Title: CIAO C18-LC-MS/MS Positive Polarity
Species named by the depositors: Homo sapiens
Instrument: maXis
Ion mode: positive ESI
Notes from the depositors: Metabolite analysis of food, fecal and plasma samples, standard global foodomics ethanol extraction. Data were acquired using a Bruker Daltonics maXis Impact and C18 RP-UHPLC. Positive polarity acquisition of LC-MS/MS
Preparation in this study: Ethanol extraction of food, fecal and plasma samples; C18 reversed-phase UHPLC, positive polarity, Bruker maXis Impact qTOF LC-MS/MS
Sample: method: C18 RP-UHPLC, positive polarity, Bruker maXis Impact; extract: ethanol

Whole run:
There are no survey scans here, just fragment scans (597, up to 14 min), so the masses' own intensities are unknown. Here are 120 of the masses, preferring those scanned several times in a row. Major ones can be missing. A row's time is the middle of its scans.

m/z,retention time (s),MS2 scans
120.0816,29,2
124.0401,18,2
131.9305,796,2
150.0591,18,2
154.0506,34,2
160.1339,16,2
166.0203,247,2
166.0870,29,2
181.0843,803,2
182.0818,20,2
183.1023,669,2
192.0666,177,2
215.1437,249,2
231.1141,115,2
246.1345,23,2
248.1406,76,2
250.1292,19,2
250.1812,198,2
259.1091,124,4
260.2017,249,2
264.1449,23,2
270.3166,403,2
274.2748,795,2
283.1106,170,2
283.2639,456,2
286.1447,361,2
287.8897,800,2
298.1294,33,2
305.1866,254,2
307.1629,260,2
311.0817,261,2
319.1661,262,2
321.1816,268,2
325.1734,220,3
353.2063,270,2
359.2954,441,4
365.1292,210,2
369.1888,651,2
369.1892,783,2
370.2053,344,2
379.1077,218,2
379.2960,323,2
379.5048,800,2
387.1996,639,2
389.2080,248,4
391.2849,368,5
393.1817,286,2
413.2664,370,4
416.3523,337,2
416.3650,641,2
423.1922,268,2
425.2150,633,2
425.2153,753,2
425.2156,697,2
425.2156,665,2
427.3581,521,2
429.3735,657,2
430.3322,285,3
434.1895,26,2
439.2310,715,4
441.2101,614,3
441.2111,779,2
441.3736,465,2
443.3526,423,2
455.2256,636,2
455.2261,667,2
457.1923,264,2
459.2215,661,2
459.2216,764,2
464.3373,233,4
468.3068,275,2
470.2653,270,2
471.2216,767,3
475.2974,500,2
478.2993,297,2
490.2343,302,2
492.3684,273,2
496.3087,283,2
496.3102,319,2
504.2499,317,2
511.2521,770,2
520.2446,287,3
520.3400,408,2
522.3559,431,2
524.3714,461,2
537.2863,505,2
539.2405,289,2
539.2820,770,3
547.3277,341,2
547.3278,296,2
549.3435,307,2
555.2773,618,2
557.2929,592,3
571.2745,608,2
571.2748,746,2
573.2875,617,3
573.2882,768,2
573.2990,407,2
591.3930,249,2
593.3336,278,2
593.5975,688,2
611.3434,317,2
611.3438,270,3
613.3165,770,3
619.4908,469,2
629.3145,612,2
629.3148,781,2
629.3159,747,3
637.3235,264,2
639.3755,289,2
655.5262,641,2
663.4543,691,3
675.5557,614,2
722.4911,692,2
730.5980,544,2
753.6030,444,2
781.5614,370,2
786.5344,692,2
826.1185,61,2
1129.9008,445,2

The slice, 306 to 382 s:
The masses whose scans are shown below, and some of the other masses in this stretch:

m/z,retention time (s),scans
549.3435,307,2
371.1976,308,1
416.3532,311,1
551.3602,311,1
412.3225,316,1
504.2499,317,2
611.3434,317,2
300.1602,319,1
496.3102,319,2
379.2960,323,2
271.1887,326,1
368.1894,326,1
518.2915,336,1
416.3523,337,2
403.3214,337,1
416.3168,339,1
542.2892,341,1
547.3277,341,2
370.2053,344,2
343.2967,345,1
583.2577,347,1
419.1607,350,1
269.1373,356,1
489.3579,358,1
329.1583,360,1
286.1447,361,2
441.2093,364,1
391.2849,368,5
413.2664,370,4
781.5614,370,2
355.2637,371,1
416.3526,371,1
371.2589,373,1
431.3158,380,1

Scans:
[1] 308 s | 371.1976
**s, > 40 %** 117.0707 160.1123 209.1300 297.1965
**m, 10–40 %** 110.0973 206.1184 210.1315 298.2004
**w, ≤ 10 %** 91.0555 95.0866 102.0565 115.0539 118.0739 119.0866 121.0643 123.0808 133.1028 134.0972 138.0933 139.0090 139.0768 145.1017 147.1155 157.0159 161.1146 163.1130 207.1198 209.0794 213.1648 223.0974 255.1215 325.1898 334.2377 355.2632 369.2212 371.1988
Composition C21H27N2O4+; not identified further. Likely class: Carboxylic acids and derivatives.
Peak assignments:
  m/z 91.0555 C7H7+
  m/z 102.0565 C4H8NO2+
  m/z 110.0973 C7H12N+
  m/z 115.0539 C9H7+
  m/z 117.0707 C9H9+
  m/z 133.1028 C10H13+
  m/z 134.0972 C9H12N+
  m/z 139.0768 C8H11O2+
  m/z 145.1017 C11H13+
  m/z 160.1123 C11H14N+
  m/z 206.1184 C12H16NO2+
  m/z 209.1300 C11H17N2O2+
  m/z 213.1648 C16H21+
  m/z 297.1965 C19H25N2O+ loss of C2H2O3
  m/z 371.1988 precursor

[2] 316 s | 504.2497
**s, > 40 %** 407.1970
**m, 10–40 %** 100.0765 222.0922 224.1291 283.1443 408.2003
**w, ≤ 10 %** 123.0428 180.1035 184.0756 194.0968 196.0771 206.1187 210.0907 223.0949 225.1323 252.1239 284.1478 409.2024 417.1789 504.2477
Ion C29H34N3O5+, likely [M+H]+ of C29H33N3O5; structure open.
Structure candidates for C29H33N3O5 [M+H]+, most likely first:
  COc1ccccc1OCCNCC(COc1cccc2[nH]c3ccccc3c12)OC(=O)C1CCCN1 (in silico) (9%)
  COc1ccccc1OCCN(CC(O)COc1cccc2[nH]c3ccccc3c12)C(=O)C1CCCN1 (in silico) (8%)
  not listed (83%)
Peak assignments:
  m/z 100.0765 C5H10NO+
  m/z 180.1035 C10H14NO2+
  m/z 206.1187 C12H16NO2+
  m/z 222.0922 C15H12NO+
  m/z 224.1291 C12H18NO3+
  m/z 283.1443 C17H19N2O2+
  m/z 407.1970 C24H27N2O4+ loss of C5H7NO
  m/z 504.2477 precursor

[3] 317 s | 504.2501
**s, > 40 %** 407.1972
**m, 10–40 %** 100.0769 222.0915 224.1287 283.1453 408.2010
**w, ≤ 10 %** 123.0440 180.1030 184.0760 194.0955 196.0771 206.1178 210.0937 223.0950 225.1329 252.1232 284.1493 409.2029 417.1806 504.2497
Ion C29H34N3O5+, likely [M+H]+ of C29H33N3O5; structure open.
Structure candidates for C29H33N3O5 [M+H]+, most likely first:
  COc1ccccc1OCCNCC(COc1cccc2[nH]c3ccccc3c12)OC(=O)C1CCCN1 (in silico) (9%)
  COc1ccccc1OCCN(CC(O)COc1cccc2[nH]c3ccccc3c12)C(=O)C1CCCN1 (in silico) (8%)
  not listed (83%)
Peak assignments:
  m/z 100.0769 C5H10NO+
  m/z 180.1030 C10H14NO2+
  m/z 196.0771 C13H10NO+
  m/z 206.1178 C12H16NO2+
  m/z 222.0915 C15H12NO+
  m/z 224.1287 C12H18NO3+
  m/z 283.1453 C17H19N2O2+
  m/z 407.1972 C24H27N2O4+ loss of C5H7NO
  m/z 504.2497 precursor

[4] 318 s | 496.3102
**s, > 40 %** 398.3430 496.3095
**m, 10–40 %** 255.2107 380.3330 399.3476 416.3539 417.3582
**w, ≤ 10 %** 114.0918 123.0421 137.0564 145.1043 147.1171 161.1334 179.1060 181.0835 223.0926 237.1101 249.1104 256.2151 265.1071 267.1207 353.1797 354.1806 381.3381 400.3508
Ion C27H46NO5S+, likely [M+H]+ of C27H45NO5S; structure open. Likely class: Steroids and steroid derivatives.
Structure candidates for C27H45NO5S [M+H]+, most likely first:
  CC1CCC2(NC1)OC1CC3C4CCC5CC(OS(=O)(=O)O)CCC5(C)C4CCC3(C)C1C2C (in silico) (19%)
  not listed (81%)
Peak assignments:
  m/z 147.1171 C11H15+
  m/z 161.1334 C12H17+
  m/z 255.2107 C19H27+
  m/z 353.1797 C19H29O4S+
  m/z 381.3381 C24H45O3+
  m/z 398.3430 C27H44NO+ loss of H2O4S
  m/z 416.3539 C27H46NO2+ loss of SO3
  m/z 496.3095 precursor

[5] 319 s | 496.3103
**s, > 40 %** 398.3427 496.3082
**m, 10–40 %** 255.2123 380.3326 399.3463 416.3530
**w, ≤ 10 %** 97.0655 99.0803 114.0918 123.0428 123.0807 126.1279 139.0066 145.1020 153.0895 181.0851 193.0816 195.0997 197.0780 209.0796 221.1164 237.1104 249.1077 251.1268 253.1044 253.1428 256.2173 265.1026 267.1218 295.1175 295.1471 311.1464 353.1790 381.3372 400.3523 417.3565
Ion C27H46NO5S+, likely [M+H]+ of C27H45NO5S; structure open. Likely class: Steroids and steroid derivatives.
Structure candidates for C27H45NO5S [M+H]+, most likely first:
  CC1CCC2(NC1)OC1CC3C4CCC5CC(OS(=O)(=O)O)CCC5(C)C4CCC3(C)C1C2C (in silico) (19%)
  not listed (81%)
Peak assignments:
  m/z 114.0918 C6H12NO+
  m/z 139.0066 C3H7O4S+
  m/z 253.1044 C17H17S+
  m/z 255.2123 C19H27+
  m/z 267.1218 C18H19S+
  m/z 353.1790 C19H29O4S+
  m/z 398.3427 C27H44NO+ loss of H2O4S
  m/z 416.3530 C27H46NO2+ loss of SO3
  m/z 496.3082 precursor

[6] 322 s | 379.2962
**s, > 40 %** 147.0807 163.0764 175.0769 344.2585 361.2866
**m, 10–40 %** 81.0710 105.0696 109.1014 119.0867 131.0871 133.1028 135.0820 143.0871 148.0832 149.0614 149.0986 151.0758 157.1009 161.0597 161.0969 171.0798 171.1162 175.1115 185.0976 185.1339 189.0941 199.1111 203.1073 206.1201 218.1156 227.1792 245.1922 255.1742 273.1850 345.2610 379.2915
Best ion formula, uncertain: C22H39N2O3+.
Peak assignments:
  m/z 81.0710 C6H9+
  m/z 105.0696 C8H9+
  m/z 109.1014 C8H13+
  m/z 119.0867 C9H11+
  m/z 131.0871 C10H11+
  m/z 133.1028 C10H13+
  m/z 135.0820 C9H11O+
  m/z 143.0871 C11H11+
  m/z 147.0807 C10H11O+
  m/z 149.0614 C9H9O2+
  m/z 151.0758 C9H11O2+
  m/z 161.0597 C10H9O2+
  m/z 161.0969 C11H13O+
  m/z 163.0764 C10H11O2+
  m/z 175.0769 C11H11O2+
  m/z 185.0976 C13H13O+
  m/z 185.1339 C14H17+
  m/z 203.1073 C13H15O2+
  m/z 245.1922 C17H25O+
  m/z 344.2585 C22H34NO2+ loss of H2O + NH3
  m/z 361.2866 C22H37N2O2+ loss of H2O

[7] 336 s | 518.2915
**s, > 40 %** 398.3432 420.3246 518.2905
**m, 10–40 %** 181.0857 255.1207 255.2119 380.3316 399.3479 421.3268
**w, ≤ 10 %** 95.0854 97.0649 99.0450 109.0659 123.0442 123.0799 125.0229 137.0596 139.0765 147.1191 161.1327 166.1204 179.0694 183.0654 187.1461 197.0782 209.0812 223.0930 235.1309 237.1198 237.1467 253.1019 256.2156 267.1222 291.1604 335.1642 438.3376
Best ion formula, uncertain: C27H45NNaO5S+. Likely class: Steroids and steroid derivatives.
Structure candidates for C27H45NO5S [M+Na]+, most likely first:
  CC(C)CCCC(C)C1CCC2C3CC(=NO)C4=CC(OS(=O)(=O)O)CCC4(C)C3CCC12C (11%)
  not listed (89%)
Peak assignments:
  m/z 97.0649 C6H9O+
  m/z 99.0450 C5H7O2+
  m/z 109.0659 C7H9O+
  m/z 161.1327 C12H17+
  m/z 166.1204 C8H17NNaO+
  m/z 179.0694 C8H12NaO3+
  m/z 235.1309 C12H20NaO3+
  m/z 237.1467 C12H22NaO3+
  m/z 255.2119 C19H27+
  m/z 380.3316 C25H43NNa+
  m/z 398.3432 C25H45NNaO+
  m/z 420.3246 C27H43NNaO+ loss of H2O4S
  m/z 438.3376 C27H45NNaO2+ loss of SO3
  m/z 518.2905 precursor

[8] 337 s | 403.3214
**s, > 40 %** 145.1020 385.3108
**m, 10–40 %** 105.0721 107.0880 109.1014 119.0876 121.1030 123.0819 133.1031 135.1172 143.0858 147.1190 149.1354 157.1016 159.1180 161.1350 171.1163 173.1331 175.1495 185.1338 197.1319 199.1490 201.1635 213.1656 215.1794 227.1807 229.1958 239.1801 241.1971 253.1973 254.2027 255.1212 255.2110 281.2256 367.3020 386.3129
[M+H-2H2O]+ of C26H46O5; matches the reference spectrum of CC(CCC(O)CCO)C1CCC2C3C(O)CC4CC(O)CCC4(C)C3CC(O)C12C. Isomers are not excluded. Compound class: Steroids and steroid derivatives.
Peak assignments:
  m/z 109.1014 C8H13+
  m/z 135.1172 C10H15+
  m/z 143.0858 C11H11+
  m/z 145.1020 C11H13+
  m/z 157.1016 C12H13+
  m/z 159.1180 C12H15+
  m/z 173.1331 C13H17+
  m/z 175.1495 C13H19+
  m/z 185.1338 C14H17+
  m/z 199.1490 C15H19+
  m/z 213.1656 C16H21+
  m/z 215.1794 C16H23+
  m/z 227.1807 C17H23+
  m/z 229.1958 C17H25+
  m/z 241.1971 C18H25+
  m/z 255.2110 C19H27+
  m/z 367.3020 C26H39O+ loss of 2 H2O
  m/z 385.3108 C26H41O2+ loss of H2O

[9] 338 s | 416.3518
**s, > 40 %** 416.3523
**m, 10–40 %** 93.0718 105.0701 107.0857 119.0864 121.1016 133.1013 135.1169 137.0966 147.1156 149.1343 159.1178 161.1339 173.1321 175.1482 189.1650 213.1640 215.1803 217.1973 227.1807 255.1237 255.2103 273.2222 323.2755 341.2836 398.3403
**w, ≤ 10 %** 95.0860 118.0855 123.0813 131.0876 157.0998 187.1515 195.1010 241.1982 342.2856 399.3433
Level 3: related to the [M+H]+ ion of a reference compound, CC(CCC(=O)N(C)CC(=O)O)C1CCC2C3CCC4CC(O)CCC4(C)C3CCC12C, with -O2 (-31.9898 Da). Formula C27H45NO2, [M+H]+. The formula is firmer than the structure.
Peak assignments:
  m/z 95.0860 C7H11+
  m/z 105.0701 C8H9+
  m/z 107.0857 C8H11+
  m/z 119.0864 C9H11+
  m/z 133.1013 C10H13+
  m/z 135.1169 C10H15+
  m/z 159.1178 C12H15+
  m/z 161.1339 C12H17+
  m/z 175.1482 C13H19+
  m/z 189.1650 C14H21+
  m/z 213.1640 C16H21+
  m/z 215.1803 C16H23+
  m/z 217.1973 C16H25+
  m/z 227.1807 C17H23+
  m/z 323.2755 C24H35+
  m/z 416.3523 precursor

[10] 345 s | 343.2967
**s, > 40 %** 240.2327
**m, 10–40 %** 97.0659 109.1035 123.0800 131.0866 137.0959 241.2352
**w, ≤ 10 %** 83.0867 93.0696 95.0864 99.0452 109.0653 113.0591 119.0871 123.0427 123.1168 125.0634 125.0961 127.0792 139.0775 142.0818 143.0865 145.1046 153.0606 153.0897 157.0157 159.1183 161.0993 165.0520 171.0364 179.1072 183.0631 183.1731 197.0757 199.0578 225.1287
Composition C19H39N2O3+; not identified further. Likely class: Carboxylic acids and derivatives.
Peak assignments:
  m/z 83.0867 C6H11+
  m/z 93.0696 C7H9+
  m/z 95.0864 C7H11+
  m/z 97.0659 C6H9O+
  m/z 99.0452 C5H7O2+
  m/z 109.0653 C7H9O+
  m/z 119.0871 C9H11+
  m/z 123.1168 C9H15+
  m/z 125.0961 C8H13O+
  m/z 131.0866 C10H11+
  m/z 137.0959 C9H13O+
  m/z 143.0865 C11H11+
  m/z 159.1183 C12H15+
  m/z 179.1072 C11H15O2+
  m/z 240.2327 C15H30NO+

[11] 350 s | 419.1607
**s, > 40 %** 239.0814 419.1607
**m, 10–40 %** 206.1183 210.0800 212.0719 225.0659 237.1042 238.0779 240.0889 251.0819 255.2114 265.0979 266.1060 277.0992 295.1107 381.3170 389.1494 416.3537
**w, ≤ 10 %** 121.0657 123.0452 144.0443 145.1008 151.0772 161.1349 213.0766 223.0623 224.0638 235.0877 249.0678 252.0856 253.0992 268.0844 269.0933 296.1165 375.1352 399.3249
Ion C24H23N2O5+, likely [M+H]+ of C24H22N2O5; structure open.
Peak assignments:
  m/z 121.0657 C8H9O+
  m/z 144.0443 C9H6NO+
  m/z 206.1183 C12H16NO2+
  m/z 210.0800 C13H10N2O+•
  m/z 212.0719 C13H10NO2+
  m/z 223.0623 C11H11O5+
  m/z 225.0659 C13H9N2O2+
  m/z 235.0877 C15H11N2O+
  m/z 237.1042 C15H13N2O+
  m/z 238.0779 C19H10+•
  m/z 239.0814 C14H11N2O2+
  m/z 240.0889 C11H14NO5+
  m/z 249.0678 C15H9N2O2+
  m/z 251.0819 C15H11N2O2+
  m/z 253.0992 C15H13N2O2+
  m/z 265.0979 C16H13N2O2+
  m/z 266.1060 C16H14N2O2+•
  m/z 268.0844 C15H12N2O3+•
  m/z 269.0933 C15H13N2O3+
  m/z 277.0992 C17H13N2O2+
  m/z 295.1107 C17H15N2O3+
  m/z 296.1165 C17H16N2O3+•
  m/z 375.1352 C22H19N2O4+ loss of C2H4O
  m/z 389.1494 C23H21N2O4+ loss of CH2O
  m/z 419.1607 precursor

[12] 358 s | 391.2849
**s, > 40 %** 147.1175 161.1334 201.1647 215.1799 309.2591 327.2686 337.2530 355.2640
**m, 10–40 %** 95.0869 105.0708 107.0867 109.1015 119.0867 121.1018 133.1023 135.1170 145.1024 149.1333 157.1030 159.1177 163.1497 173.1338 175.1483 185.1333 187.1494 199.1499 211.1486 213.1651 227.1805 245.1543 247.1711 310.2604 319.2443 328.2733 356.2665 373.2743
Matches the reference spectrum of 12-Ketolithocholic acid. Formula C24H38O4, ion [M+H]+, structure CC(CCC(=O)O)C1CCC2C3CCC4CC(O)CCC4(C)C3CC(=O)C12C. Belongs to Lipids and lipid-like molecules / Steroids and steroid derivatives.
Peak assignments:
  m/z 95.0869 C7H11+
  m/z 105.0708 C8H9+
  m/z 107.0867 C8H11+
  m/z 109.1015 C8H13+
  m/z 119.0867 C9H11+
  m/z 133.1023 C10H13+
  m/z 135.1170 C10H15+
  m/z 145.1024 C11H13+
  m/z 147.1175 C11H15+
  m/z 149.1333 C11H17+
  m/z 157.1030 C12H13+
  m/z 159.1177 C12H15+
  m/z 161.1334 C12H17+
  m/z 163.1497 C12H19+
  m/z 173.1338 C13H17+
  m/z 175.1483 C13H19+
  m/z 185.1333 C14H17+
  m/z 187.1494 C14H19+
  m/z 199.1499 C15H19+
  m/z 201.1647 C15H21+
  m/z 211.1486 C16H19+
  m/z 213.1651 C16H21+
  m/z 215.1799 C16H23+
  m/z 227.1805 C17H23+
  m/z 245.1543 C16H21O2+
  m/z 247.1711 C16H23O2+
  m/z 309.2591 C23H33+
  m/z 319.2443 C24H31+
  m/z 327.2686 C23H35O+ loss of CH2O2 + H2O
  m/z 337.2530 C24H33O+ loss of 3 H2O
  m/z 355.2640 C24H35O2+ loss of 2 H2O
  m/z 373.2743 C24H37O3+ loss of H2O

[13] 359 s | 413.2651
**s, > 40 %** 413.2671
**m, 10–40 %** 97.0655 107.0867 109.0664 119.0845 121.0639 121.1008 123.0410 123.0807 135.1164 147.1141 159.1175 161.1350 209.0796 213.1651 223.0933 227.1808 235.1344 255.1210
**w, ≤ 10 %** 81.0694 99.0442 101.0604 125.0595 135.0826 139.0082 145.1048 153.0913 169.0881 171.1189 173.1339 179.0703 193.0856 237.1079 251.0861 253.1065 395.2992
Appears at about the same time as scan 12, and together they fit one molecule, C24H38O4, as [M+H]+ there and [M+Na]+ here. The ion is then C24H38NaO4+.
Peak assignments:
  m/z 81.0694 C6H9+
  m/z 97.0655 C6H9O+
  m/z 99.0442 C5H7O2+
  m/z 101.0604 C5H9O2+
  m/z 107.0867 C8H11+
  m/z 109.0664 C7H9O+
  m/z 121.0639 C6H10NaO+
  m/z 125.0595 C7H9O2+
  m/z 153.0913 C9H13O2+
  m/z 159.1175 C12H15+
  m/z 173.1339 C13H17+
  m/z 179.0703 C10H11O3+
  m/z 193.0856 C9H14NaO3+
  m/z 213.1651 C16H21+
  m/z 227.1808 C17H23+
  m/z 235.1344 C14H19O3+

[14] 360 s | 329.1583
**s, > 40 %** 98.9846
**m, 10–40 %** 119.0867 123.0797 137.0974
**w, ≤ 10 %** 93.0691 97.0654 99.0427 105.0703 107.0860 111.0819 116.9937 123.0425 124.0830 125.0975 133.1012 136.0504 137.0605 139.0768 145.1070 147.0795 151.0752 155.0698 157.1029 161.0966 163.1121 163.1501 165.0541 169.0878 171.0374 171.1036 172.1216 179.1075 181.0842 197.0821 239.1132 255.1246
Low-mass fragments fit 157.1029 C12H13+, 137.0974 C9H13O+, 133.1012 C10H13+, 119.0867 C9H11+, 111.0819 C7H11O+, 107.0860 C8H11+. Formula candidates: C14H26NaO7+ 0.10. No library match.

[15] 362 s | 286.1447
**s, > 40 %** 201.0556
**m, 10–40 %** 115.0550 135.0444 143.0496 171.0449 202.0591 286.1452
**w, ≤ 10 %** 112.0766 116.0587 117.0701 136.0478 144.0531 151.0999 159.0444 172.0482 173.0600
[M+H]+ of Piperine (C17H19NO3); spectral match. O=C(C=CC=Cc1ccc2c(c1)OCO2)N1CCCCC1. Class: Alkaloids and derivatives.
Peak assignments:
  m/z 112.0766 C6H10NO+ (*C(=O)N1CCCCC1)
  m/z 115.0550 C9H7+
  m/z 117.0701 C9H9+
  m/z 135.0444 C8H7O2+
  m/z 143.0496 C10H7O+
  m/z 159.0444 C10H7O2+
  m/z 171.0449 C11H7O2+
  m/z 173.0600 C11H9O2+ (*C=CC=Cc1ccc2c(c1)OCO2)
  m/z 201.0556 C12H9O3+ (*C(=O)C=CC=Cc1ccc2c(c1)OCO2)
  m/z 286.1452 precursor

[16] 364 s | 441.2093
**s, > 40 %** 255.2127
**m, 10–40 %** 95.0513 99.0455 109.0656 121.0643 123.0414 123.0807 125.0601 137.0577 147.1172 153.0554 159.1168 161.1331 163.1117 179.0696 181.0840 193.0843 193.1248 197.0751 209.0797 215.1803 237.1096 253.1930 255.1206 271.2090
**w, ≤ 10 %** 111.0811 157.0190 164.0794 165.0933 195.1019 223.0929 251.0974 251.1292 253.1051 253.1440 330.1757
Low-mass fragments fit 161.1331 C12H17+, 159.1168 C12H15+, 147.1172 C11H15+, 99.0455 C5H7O2+. No confident formula. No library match.

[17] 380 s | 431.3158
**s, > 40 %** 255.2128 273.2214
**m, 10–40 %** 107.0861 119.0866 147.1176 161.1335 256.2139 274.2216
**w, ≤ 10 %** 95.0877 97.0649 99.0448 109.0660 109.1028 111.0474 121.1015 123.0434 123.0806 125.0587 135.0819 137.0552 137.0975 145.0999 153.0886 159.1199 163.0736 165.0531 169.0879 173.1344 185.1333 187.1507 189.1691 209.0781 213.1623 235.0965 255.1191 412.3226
Ion C27H43O4+, likely [M+H]+ of C27H42O4; structure open.
Peak assignments:
  m/z 97.0649 C6H9O+
  m/z 99.0448 C5H7O2+
  m/z 107.0861 C8H11+
  m/z 109.1028 C8H13+
  m/z 119.0866 C9H11+
  m/z 135.0819 C9H11O+
  m/z 147.1176 C11H15+
  m/z 161.1335 C12H17+
  m/z 169.0879 C9H13O3+
  m/z 173.1344 C13H17+
  m/z 255.2128 C19H27+
  m/z 273.2214 C19H29O+

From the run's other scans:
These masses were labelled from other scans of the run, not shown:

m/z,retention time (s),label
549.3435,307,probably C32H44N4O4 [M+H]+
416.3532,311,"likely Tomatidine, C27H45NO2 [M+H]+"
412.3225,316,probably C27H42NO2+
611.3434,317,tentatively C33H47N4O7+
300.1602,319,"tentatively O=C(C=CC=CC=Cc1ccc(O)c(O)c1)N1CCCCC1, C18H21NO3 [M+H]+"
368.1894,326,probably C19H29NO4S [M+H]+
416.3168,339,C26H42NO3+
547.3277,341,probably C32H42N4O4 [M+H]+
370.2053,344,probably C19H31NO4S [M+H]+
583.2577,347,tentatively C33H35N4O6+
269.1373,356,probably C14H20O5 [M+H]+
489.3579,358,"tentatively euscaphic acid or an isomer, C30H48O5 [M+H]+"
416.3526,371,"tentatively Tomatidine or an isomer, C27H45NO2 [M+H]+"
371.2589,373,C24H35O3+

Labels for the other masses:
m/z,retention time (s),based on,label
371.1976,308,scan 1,C21H27N2O4+
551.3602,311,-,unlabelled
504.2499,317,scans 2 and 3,probably C29H33N3O5 [M+H]+
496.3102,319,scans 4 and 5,probably C27H45NO5S [M+H]+
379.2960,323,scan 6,tentatively C22H39N2O3+
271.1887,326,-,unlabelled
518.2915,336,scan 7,tentatively C27H45NNaO5S+
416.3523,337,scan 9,probably C27H45NO2 [M+H]+
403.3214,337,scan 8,"putatively CC(CCC(O)CCO)C1CCC2C3C(O)CC4CC(O)CCC4(C)C3CC(O)C12C, C26H46O5 [M+H-2H2O]+"
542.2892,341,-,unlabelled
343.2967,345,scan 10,C19H39N2O3+
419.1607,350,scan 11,probably C24H22N2O5 [M+H]+
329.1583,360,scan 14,unlabelled
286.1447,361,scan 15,"putatively Piperine, C17H19NO3 [M+H]+"
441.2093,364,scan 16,unlabelled
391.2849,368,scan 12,"putatively 12-Ketolithocholic acid, C24H38O4 [M+H]+"
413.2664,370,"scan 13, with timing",probably [M+Na]+ of the molecule that gives 391.2849 (putatively 12-Ketolithocholic acid)
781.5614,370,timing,probably [2M+H]+ of the molecule that gives 391.2849 (putatively 12-Ketolithocholic acid)
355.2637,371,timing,probably [M+H-2H2O]+ of the molecule that gives 391.2849 (putatively 12-Ketolithocholic acid)
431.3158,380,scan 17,probably C27H42O4 [M+H]+

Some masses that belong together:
- At 368 s, 4 masses probably come from one molecule, putatively 12-Ketolithocholic acid (C24H38O4): 391.2849 [M+H]+, 413.2664 [M+Na]+, 355.2637 [M+H-2H2O]+ and 781.5614 [2M+H]+.